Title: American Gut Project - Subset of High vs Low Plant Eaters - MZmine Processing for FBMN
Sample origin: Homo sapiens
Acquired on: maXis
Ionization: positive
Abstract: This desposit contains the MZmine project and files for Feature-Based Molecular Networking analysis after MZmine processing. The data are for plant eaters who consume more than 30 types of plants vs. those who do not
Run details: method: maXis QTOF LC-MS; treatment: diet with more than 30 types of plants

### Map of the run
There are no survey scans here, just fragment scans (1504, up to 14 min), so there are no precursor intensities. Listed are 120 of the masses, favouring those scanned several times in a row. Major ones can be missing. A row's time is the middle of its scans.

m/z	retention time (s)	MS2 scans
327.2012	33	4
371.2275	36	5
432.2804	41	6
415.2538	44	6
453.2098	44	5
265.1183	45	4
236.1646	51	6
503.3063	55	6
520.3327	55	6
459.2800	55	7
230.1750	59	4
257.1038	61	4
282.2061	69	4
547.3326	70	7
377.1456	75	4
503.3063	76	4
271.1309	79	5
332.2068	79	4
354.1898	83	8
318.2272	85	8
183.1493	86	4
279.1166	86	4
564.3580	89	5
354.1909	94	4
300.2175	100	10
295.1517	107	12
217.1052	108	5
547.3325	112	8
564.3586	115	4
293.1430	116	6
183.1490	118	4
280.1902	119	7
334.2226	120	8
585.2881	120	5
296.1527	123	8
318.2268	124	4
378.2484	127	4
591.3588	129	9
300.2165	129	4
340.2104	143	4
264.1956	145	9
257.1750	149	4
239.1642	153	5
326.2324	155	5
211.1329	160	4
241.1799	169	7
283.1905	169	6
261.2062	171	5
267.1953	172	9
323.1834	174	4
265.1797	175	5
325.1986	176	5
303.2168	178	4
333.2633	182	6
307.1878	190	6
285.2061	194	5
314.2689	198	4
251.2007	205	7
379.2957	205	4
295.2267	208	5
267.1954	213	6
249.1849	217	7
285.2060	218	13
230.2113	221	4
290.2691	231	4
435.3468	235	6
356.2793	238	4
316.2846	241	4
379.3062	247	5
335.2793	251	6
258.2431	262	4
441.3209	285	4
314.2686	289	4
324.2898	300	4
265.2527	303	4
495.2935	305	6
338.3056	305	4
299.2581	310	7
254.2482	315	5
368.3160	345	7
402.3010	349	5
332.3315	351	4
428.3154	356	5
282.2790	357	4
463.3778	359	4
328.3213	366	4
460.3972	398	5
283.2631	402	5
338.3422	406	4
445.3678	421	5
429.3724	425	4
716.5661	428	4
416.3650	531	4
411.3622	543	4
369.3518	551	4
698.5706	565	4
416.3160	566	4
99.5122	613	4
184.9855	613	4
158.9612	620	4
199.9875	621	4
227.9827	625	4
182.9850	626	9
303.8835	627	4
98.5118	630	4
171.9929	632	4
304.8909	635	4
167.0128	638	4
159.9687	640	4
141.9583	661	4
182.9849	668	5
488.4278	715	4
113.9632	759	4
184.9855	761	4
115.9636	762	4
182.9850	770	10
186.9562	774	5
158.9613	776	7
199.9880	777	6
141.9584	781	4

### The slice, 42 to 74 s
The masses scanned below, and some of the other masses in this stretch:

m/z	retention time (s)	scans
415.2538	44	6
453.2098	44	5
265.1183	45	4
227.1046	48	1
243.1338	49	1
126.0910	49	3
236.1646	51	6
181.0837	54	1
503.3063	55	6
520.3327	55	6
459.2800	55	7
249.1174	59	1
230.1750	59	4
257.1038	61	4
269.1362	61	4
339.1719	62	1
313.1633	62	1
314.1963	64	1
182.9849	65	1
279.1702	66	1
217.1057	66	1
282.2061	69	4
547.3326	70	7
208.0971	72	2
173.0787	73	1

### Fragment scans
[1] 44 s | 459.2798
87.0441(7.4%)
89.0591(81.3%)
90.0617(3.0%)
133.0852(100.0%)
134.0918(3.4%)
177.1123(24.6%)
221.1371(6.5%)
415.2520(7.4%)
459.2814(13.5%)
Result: Formula C20H42O11, ion [M+H]+. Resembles decaethylene glycol (OCCOCCOCCOCCOCCOCCOCCOCCOCCOCCO) but not peak for peak; possibly an isomer.
Peak assignments:
- m/z 87.0441 C4H7O2+
- m/z 89.0591 C4H9O2+
- m/z 133.0852 C6H13O3+
- m/z 177.1123 C8H17O4+
- m/z 221.1371 C10H21O5+
- m/z 415.2520 C18H39O10+ (loss of C2H4O)
- m/z 459.2814 C20H43O11+ (precursor)

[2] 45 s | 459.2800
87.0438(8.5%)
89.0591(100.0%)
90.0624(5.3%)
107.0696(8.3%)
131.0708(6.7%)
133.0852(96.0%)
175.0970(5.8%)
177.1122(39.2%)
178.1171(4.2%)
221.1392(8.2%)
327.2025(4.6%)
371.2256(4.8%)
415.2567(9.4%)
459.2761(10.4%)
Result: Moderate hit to decaethylene glycol, C(CO)OCCOCCOCCOCCOCCOCCOCCOCCOCCO; C20H42O11 as [M+H]+. The formula is firmer than the structure.
Peak assignments:
- m/z 87.0438 C4H7O2+
- m/z 89.0591 C4H9O2+
- m/z 107.0696 C4H11O3+
- m/z 131.0708 C6H11O3+
- m/z 133.0852 C6H13O3+
- m/z 175.0970 C8H15O4+
- m/z 177.1122 C8H17O4+
- m/z 371.2256 C16H35O9+ (loss of C4H8O2)
- m/z 459.2761 C20H43O11+ (precursor)

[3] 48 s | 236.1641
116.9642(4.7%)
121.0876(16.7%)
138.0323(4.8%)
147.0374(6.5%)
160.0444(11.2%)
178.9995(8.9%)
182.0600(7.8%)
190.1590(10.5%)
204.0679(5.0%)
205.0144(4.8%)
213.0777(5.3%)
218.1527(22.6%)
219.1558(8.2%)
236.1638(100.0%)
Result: Composition C14H22NO2+; not identified further.

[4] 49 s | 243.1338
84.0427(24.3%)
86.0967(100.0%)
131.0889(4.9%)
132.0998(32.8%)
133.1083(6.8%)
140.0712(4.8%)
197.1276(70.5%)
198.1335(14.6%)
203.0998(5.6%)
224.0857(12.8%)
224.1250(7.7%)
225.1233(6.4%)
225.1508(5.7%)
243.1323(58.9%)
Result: Likely formula C11H18N2O4 ([M+H]+, ion C11H19N2O4+). Estimated probability 0.86.
Peak assignments:
- m/z 86.0967 C5H12N+ (loss of C6H7NO4)
- m/z 197.1276 C10H17N2O2+ (loss of CH2O2)
- m/z 225.1233 C11H17N2O3+ (loss of H2O)
- m/z 243.1323 C11H19N2O4+ (precursor)
Ranked candidates for C11H18N2O4 [M+H]+:
- 0.14 Pyroglutamylleucine, CC(C)CC(NC(=O)C1CCC(=O)N1)C(=O)O
- 0.05 CC=C(NC=O)C(=O)NC(CC(C)C)C(=O)O (in silico)
- 0.81 not listed

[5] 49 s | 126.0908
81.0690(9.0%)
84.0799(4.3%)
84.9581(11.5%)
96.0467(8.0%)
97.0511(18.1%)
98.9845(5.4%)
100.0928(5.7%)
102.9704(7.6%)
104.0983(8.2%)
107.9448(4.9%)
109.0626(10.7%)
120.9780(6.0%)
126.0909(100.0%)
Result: Best ion formula, uncertain: C7H12NO+. A better scan would help confirm this.

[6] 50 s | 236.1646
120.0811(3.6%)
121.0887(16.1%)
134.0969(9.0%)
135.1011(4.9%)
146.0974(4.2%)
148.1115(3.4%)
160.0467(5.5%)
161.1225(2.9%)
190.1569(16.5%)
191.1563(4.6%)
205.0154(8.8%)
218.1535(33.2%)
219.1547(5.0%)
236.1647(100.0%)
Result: Composition C14H22NO2+; not identified further. Estimated probability 0.99.
Peak assignments:
- m/z 120.0811 C8H10N+ (loss of C6H12O2)
- m/z 121.0887 C8H11N+•
- m/z 134.0969 C9H12N+ (loss of C5H10O2)
- m/z 148.1115 C10H14N+ (loss of C4H8O2)
- m/z 218.1535 C14H20NO+ (loss of H2O)
- m/z 236.1647 C14H22NO2+ (precursor)

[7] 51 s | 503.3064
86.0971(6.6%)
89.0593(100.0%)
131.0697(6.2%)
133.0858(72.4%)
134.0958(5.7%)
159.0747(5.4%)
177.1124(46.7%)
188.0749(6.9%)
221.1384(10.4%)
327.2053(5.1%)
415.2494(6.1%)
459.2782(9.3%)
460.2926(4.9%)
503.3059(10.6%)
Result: Level 3: C22H46O12 | [M+H]+ | undecaethylene glycol or isomer | OCCOCCOCCOCCOCCOCCOCCOCCOCCOCCOCCO.
Peak assignments:
- m/z 89.0593 C4H9O2+
- m/z 131.0697 C6H11O3+
- m/z 133.0858 C6H13O3+
- m/z 177.1124 C8H17O4+
- m/z 221.1384 C10H21O5+
- m/z 503.3059 C22H47O12+ (precursor)

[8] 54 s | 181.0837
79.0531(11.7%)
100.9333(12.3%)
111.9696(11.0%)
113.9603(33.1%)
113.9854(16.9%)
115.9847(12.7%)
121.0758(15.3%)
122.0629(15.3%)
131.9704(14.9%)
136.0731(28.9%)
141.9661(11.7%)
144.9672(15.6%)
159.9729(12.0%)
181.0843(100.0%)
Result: Low-mass fragments fit 121.0758 C7H9N2+.

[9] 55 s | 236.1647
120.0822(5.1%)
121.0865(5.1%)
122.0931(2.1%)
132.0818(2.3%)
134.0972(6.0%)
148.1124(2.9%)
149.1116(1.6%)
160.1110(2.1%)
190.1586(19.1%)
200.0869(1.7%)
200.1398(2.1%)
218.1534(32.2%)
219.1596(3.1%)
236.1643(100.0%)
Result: Composition C14H22NO2+; not identified further. Estimated probability 0.99.
Peak assignments:
- m/z 148.1124 C10H14N+ (loss of C4H8O2)
- m/z 160.1110 C11H14N+ (loss of C3H8O2)
- m/z 190.1586 C13H20N+ (loss of CH2O2)
- m/z 218.1534 C14H20NO+ (loss of H2O)
- m/z 236.1643 C14H22NO2+ (precursor)

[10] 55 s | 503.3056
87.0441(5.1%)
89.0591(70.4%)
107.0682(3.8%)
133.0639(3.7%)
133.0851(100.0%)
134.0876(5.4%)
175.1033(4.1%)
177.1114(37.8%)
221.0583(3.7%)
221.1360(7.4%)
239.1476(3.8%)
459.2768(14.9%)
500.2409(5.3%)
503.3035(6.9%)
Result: C22H46O12, [M+H]+: undecaethylene glycol or an isomer (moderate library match). OCCOCCOCCOCCOCCOCCOCCOCCOCCOCCOCCO.
Peak assignments:
- m/z 87.0441 C4H7O2+
- m/z 89.0591 C4H9O2+
- m/z 133.0851 C6H13O3+
- m/z 177.1114 C8H17O4+
- m/z 239.1476 C10H23O6+
- m/z 503.3035 C22H47O12+ (precursor)

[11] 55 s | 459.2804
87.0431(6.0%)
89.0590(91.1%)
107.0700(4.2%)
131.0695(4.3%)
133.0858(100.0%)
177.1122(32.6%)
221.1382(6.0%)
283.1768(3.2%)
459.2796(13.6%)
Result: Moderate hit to decaethylene glycol, C(O)COCCOCCOCCOCCOCCOCCOCCOCCOCCO; C20H42O11 as [M+H]+. The formula is firmer than the structure.
Peak assignments:
- m/z 87.0431 C4H7O2+
- m/z 89.0590 C4H9O2+
- m/z 107.0700 C4H11O3+
- m/z 131.0695 C6H11O3+
- m/z 133.0858 C6H13O3+
- m/z 177.1122 C8H17O4+
- m/z 221.1382 C10H21O5+
- m/z 459.2796 C20H43O11+ (precursor)

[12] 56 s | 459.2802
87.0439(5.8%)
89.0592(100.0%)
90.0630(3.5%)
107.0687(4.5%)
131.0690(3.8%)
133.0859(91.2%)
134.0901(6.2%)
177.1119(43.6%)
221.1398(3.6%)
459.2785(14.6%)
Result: C20H42O11, [M+H]+: decaethylene glycol or an isomer (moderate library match). OCCOCCOCCOCCOCCOCCOCCOCCOCCOCCO.
Peak assignments:
- m/z 87.0439 C4H7O2+
- m/z 89.0592 C4H9O2+
- m/z 131.0690 C6H11O3+
- m/z 133.0859 C6H13O3+
- m/z 177.1119 C8H17O4+
- m/z 459.2785 C20H43O11+ (precursor)

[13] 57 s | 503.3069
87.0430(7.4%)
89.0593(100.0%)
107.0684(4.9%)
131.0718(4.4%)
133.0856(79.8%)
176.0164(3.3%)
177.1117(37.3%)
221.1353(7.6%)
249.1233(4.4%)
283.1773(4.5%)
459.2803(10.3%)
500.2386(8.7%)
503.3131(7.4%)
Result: undecaethylene glycol, OCCOCCOCCOCCOCCOCCOCCOCCOCCOCCOCCO; C22H46O12, [M+H]+. No standard was run. Estimated probability 0.93.
Peak assignments:
- m/z 87.0430 C4H7O2+
- m/z 89.0593 C4H9O2+ (piece *CCOCCO)
- m/z 133.0856 C6H13O3+ (piece *CCOCCOCCO)
- m/z 177.1117 C8H17O4+ (piece *CCOCCOCCOCCO)
- m/z 459.2803 C20H43O11+ (loss of C2H4O)
Ranked candidates for C22H46O12 [M+H]+:
- 0.93 undecaethylene glycol, OCCOCCOCCOCCOCCOCCOCCOCCOCCOCCOCCO
- 0.07 not listed

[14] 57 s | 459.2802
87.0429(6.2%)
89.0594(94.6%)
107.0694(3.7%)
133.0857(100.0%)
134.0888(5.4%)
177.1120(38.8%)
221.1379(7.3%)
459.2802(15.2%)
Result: Tentative: decaethylene glycol (C20H42O11, [M+H]+), OCCOCCOCCOCCOCCOCCOCCOCCOCCOCCO, or a close isomer.
Peak assignments:
- m/z 87.0429 C4H7O2+
- m/z 89.0594 C4H9O2+
- m/z 107.0694 C4H11O3+
- m/z 133.0857 C6H13O3+
- m/z 177.1120 C8H17O4+
- m/z 221.1379 C10H21O5+
- m/z 459.2802 C20H43O11+ (precursor)

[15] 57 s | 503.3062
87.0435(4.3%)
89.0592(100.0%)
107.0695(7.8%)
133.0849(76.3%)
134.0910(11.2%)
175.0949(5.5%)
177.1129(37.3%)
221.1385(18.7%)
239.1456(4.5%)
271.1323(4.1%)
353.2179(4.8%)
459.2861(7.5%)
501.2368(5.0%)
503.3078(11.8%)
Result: undecaethylene glycol, OCCOCCOCCOCCOCCOCCOCCOCCOCCOCCOCCO; C22H46O12, [M+H]+. No standard was run. Estimated probability 0.93. Class: Organooxygen compounds.
Peak assignments:
- m/z 87.0435 C4H7O2+
- m/z 89.0592 C4H9O2+ (piece *CCOCCO)
- m/z 107.0695 C4H11O3+ (piece *OCCOCCO)
- m/z 133.0849 C6H13O3+ (piece *CCOCCOCCO)
- m/z 221.1385 C10H21O5+ (piece *CCOCCOCCOCCOCCO)
- m/z 271.1323 C17H19O3+
- m/z 503.3078 C22H47O12+ (precursor)
Ranked candidates for C22H46O12 [M+H]+:
- 0.93 undecaethylene glycol, OCCOCCOCCOCCOCCOCCOCCOCCOCCOCCOCCO
- 0.07 not listed

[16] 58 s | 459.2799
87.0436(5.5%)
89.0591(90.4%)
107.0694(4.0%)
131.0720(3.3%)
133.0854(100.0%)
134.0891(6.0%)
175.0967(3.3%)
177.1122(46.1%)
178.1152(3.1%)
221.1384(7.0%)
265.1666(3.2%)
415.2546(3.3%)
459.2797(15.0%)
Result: C20H42O11, seen as [M+H]+. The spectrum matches decaethylene glycol, OCCOCCOCCOCCOCCOCCOCCOCCOCCOCCO (MSI level 2).
Peak assignments:
- m/z 87.0436 C4H7O2+
- m/z 89.0591 C4H9O2+ (piece *CCOCCO)
- m/z 107.0694 C4H11O3+ (piece *OCCOCCO)
- m/z 133.0854 C6H13O3+ (piece *CCOCCOCCO)
- m/z 175.0967 C8H15O4+
- m/z 177.1122 C8H17O4+ (piece *CCOCCOCCOCCO)
- m/z 221.1384 C10H21O5+ (piece *CCOCCOCCOCCOCCO)
- m/z 415.2546 C18H39O10+ (loss of C2H4O)
- m/z 459.2797 C20H43O11+ (precursor)

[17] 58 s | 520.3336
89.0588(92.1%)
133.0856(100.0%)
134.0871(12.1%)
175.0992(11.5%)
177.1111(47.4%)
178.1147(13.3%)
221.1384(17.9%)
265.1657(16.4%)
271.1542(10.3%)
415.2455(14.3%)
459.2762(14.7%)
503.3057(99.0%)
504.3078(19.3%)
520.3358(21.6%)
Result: Appears at about the same time as scan 13, and the two masses fit one molecule, C22H46O12, as [M+H]+ there and [M+NH4]+ here. The ion is then C22H50NO12+.
Peak assignments:
- m/z 89.0588 C4H9O2+
- m/z 133.0856 C6H13O3+
- m/z 175.0992 C11H13NO+•
- m/z 177.1111 C8H17O4+
- m/z 221.1384 C10H21O5+
- m/z 265.1657 C15H23NO3+•
- m/z 271.1542 C14H23O5+
- m/z 503.3057 C22H47O12+ (loss of NH3)
- m/z 520.3358 C22H50NO12+ (precursor)

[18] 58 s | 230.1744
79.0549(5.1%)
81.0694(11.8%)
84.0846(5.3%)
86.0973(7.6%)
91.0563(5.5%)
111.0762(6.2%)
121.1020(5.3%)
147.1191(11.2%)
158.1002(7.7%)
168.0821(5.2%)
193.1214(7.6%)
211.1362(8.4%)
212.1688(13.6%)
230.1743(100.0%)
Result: Best ion formula, uncertain: C12H24NO3+.

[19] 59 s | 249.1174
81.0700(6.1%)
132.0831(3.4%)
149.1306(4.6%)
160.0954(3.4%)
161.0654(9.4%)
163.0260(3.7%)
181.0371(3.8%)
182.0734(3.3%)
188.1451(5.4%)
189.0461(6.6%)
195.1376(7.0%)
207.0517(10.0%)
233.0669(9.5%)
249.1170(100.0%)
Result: Low-mass fragments fit 81.0700 C6H9+.

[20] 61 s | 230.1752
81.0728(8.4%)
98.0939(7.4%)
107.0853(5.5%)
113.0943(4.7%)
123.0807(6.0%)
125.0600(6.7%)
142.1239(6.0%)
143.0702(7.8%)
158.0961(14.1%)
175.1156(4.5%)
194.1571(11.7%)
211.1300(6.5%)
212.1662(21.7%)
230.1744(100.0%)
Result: Composition C12H24NO3+; not identified further.

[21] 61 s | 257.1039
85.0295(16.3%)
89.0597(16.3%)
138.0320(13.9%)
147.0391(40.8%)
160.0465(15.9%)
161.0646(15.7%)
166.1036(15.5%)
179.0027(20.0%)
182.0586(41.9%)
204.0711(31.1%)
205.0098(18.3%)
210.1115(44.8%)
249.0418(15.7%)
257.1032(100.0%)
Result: Low-mass fragments fit 89.0597 C4H9O2+. Possible markers: 89.0597 (polyethylene glycol unit).

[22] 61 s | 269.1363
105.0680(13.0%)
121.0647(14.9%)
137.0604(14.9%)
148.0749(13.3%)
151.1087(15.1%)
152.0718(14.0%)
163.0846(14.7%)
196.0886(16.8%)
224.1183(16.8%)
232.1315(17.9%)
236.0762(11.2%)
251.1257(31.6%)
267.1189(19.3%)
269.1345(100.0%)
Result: Mass differences fit H2O to 251.1257. Low-mass fragments fit 121.0647 C8H9O+.

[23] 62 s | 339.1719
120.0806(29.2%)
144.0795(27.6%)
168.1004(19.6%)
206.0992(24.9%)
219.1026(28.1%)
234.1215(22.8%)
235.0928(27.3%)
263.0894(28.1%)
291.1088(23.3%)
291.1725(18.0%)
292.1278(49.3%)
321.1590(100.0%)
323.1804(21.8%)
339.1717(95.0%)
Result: Low-mass fragments fit 120.0806 C8H10N+. Possible markers: 120.0806 (phenylalanine immonium).

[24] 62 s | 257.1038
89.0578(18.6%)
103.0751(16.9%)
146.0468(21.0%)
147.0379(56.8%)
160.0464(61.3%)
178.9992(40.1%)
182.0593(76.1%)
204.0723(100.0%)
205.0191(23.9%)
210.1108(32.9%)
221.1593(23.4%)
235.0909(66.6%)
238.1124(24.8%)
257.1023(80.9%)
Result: Low-mass fragments fit 103.0751 C5H11O2+.

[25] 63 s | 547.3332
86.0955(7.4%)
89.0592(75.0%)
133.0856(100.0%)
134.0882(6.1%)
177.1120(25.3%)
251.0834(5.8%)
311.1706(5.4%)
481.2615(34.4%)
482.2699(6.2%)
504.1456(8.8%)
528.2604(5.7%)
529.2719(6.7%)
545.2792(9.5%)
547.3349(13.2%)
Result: [M+H]+ of C24H50O13, probably dodecaethylene glycol, OCCOCCOCCOCCOCCOCCOCCOCCOCCOCCOCCOCCO. Estimated probability 0.83.
Peak assignments:
- m/z 89.0592 C4H9O2+ (piece *CCOCCO)
- m/z 133.0856 C6H13O3+ (piece *CCOCCOCCO)
- m/z 177.1120 C8H17O4+ (piece *CCOCCOCCOCCO)
- m/z 311.1706 C13H27O8+
- m/z 481.2615 C22H41O11+
- m/z 547.3349 C24H51O13+ (precursor)
Ranked candidates for C24H50O13 [M+H]+:
- 0.83 dodecaethylene glycol, OCCOCCOCCOCCOCCOCCOCCOCCOCCOCCOCCOCCO
- 0.07 OCCOCCOCCOCCOCCOCCCCOCCOCCOCCOCCOCCOO
- 0.10 not listed

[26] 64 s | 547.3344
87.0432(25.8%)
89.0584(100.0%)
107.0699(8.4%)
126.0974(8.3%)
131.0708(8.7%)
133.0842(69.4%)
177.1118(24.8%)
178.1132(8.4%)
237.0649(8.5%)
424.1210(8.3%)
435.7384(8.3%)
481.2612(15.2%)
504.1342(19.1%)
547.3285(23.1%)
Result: Best ion formula, uncertain: C24H51O13+.

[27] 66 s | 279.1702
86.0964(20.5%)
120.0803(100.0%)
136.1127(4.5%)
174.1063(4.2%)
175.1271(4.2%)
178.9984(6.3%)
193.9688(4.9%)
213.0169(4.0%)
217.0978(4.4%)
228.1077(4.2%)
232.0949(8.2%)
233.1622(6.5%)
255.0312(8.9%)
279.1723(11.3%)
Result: Likely formula C15H22N2O3 ([M+H]+, ion C15H23N2O3+). Estimated probability 0.93. Class: Carboxylic acids and derivatives.
Peak assignments:
- m/z 86.0964 C5H12N+ (loss of C10H11NO3)
- m/z 120.0803 C8H10N+ (loss of C7H13NO3)
- m/z 279.1723 C15H23N2O3+ (precursor)

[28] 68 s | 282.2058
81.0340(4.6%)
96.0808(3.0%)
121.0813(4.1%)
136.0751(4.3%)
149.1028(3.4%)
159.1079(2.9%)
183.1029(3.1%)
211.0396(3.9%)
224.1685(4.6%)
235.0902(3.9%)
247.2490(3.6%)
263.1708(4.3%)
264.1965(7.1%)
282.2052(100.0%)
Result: Best ion formula, uncertain: C16H28NO3+.

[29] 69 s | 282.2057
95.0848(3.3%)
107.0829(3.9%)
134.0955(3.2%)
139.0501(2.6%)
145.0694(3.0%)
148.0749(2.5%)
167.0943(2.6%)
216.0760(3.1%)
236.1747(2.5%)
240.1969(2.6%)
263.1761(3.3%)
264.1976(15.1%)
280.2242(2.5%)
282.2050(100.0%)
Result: Best ion formula, uncertain: C16H28NO3+.

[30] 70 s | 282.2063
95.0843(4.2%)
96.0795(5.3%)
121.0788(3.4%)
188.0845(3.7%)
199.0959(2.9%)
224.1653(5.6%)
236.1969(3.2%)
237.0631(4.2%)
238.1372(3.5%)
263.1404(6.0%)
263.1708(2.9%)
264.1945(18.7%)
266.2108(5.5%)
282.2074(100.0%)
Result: Mass differences fit H2O to 264.1945.

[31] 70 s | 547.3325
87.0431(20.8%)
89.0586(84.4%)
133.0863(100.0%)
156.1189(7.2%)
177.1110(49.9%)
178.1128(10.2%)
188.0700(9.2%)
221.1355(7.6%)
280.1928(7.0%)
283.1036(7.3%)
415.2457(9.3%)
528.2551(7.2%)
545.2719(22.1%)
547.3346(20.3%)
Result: [M+H]+ of C24H50O13, probably dodecaethylene glycol, OCCOCCOCCOCCOCCOCCOCCOCCOCCOCCOCCOCCO. Estimated probability 0.83. Class: Organooxygen compounds.
Peak assignments:
- m/z 87.0431 C4H7O2+
- m/z 89.0586 C4H9O2+ (piece *CCOCCO)
- m/z 133.0863 C6H13O3+ (piece *CCOCCOCCO)
- m/z 177.1110 C8H17O4+ (piece *CCOCCOCCOCCO)
- m/z 547.3346 C24H51O13+ (precursor)
Ranked candidates for C24H50O13 [M+H]+:
- 0.83 dodecaethylene glycol, OCCOCCOCCOCCOCCOCCOCCOCCOCCOCCOCCOCCO
- 0.06 OCCOCCOCCOCCOCCOCCCCOCCOCCOCCOCCOCCOO
- 0.11 not listed

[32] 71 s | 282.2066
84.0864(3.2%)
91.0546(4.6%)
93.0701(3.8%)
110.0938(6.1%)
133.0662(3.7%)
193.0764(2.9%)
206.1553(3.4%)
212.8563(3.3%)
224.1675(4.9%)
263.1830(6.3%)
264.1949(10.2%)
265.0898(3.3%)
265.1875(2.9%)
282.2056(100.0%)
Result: Composition C16H28NO3+; not identified further.

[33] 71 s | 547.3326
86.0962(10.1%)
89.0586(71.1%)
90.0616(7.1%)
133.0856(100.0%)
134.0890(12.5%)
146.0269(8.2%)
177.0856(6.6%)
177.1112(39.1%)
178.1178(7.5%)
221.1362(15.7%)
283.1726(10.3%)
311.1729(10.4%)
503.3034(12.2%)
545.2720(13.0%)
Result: Low-mass fragments fit 133.0856 C6H13O3+, 86.0962 C5H12N+. Possible markers: 133.0856 (polyethylene glycol unit).

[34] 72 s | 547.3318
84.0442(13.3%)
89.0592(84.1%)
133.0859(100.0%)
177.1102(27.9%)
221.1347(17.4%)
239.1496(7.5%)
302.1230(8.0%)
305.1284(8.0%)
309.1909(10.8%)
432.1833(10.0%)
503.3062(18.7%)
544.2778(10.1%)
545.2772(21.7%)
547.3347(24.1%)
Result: [M+H]+ of C24H50O13, probably dodecaethylene glycol, OCCOCCOCCOCCOCCOCCOCCOCCOCCOCCOCCOCCO. A better scan would help confirm this. Estimated probability 0.77.
Peak assignments:
- m/z 89.0592 C4H9O2+ (piece *CCOCCO)
- m/z 133.0859 C6H13O3+ (piece *CCOCCOCCO)
- m/z 309.1909 C14H29O7+ (piece *CCOCCOCCOCCOCCOCCOCCO)
- m/z 503.3062 C22H47O12+ (loss of C2H4O)
- m/z 547.3347 C24H51O13+ (precursor)
Ranked candidates for C24H50O13 [M+H]+:
- 0.77 dodecaethylene glycol, OCCOCCOCCOCCOCCOCCOCCOCCOCCOCCOCCOCCO
- 0.05 OCCOCCOCCOCCOCCOCCCCOCCOCCOCCOCCOCCOO
- 0.18 not listed

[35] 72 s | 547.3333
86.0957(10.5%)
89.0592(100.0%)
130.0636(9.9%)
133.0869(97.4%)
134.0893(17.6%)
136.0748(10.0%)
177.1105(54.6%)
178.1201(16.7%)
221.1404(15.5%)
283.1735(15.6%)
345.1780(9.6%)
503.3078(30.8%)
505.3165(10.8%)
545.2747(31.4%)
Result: Low-mass fragments fit 89.0592 C4H9O2+, 86.0957 C5H12N+. Possible markers: 89.0592 (polyethylene glycol unit).

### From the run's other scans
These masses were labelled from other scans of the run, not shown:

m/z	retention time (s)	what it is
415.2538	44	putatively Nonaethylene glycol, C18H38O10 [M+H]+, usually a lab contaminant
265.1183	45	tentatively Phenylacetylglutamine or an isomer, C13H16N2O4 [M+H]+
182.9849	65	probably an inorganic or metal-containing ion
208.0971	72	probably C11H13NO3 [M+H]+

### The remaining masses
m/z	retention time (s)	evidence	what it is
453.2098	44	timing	probably [M+K]+ of the molecule that gives 415.2538 (putatively Nonaethylene glycol), usually a lab contaminant
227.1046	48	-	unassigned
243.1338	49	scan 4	probably C11H18N2O4 [M+H]+
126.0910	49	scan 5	tentatively C7H12NO+
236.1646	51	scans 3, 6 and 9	probably C14H22NO2+
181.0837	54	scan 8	unassigned
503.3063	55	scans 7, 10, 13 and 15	undecaethylene glycol, C22H46O12 [M+H]+, usually a lab contaminant
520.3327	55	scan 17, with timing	probably [M+NH4]+ of the molecule that gives 503.3063 (undecaethylene glycol), usually a lab contaminant
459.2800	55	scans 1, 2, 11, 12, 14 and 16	putatively decaethylene glycol, C20H42O11 [M+H]+, usually a lab contaminant
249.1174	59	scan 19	unassigned
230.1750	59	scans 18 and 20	tentatively C12H24NO3+
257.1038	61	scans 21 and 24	unassigned
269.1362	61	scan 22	unassigned
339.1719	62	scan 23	unassigned
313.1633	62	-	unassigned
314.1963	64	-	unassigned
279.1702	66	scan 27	probably C15H22N2O3 [M+H]+
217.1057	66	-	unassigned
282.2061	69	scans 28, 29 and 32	tentatively C16H28NO3+
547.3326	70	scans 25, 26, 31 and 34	likely dodecaethylene glycol, C24H50O13 [M+H]+, usually a lab contaminant
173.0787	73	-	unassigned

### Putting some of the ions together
- At 44 s, 2 masses probably come from one molecule, putatively Nonaethylene glycol (C18H38O10), usually a lab contaminant: 415.2538 [M+H]+ and 453.2098 [M+K]+.
- At 55 s, 2 masses probably come from one molecule, undecaethylene glycol (C22H46O12), usually a lab contaminant: 503.3063 [M+H]+ and 520.3327 [M+NH4]+.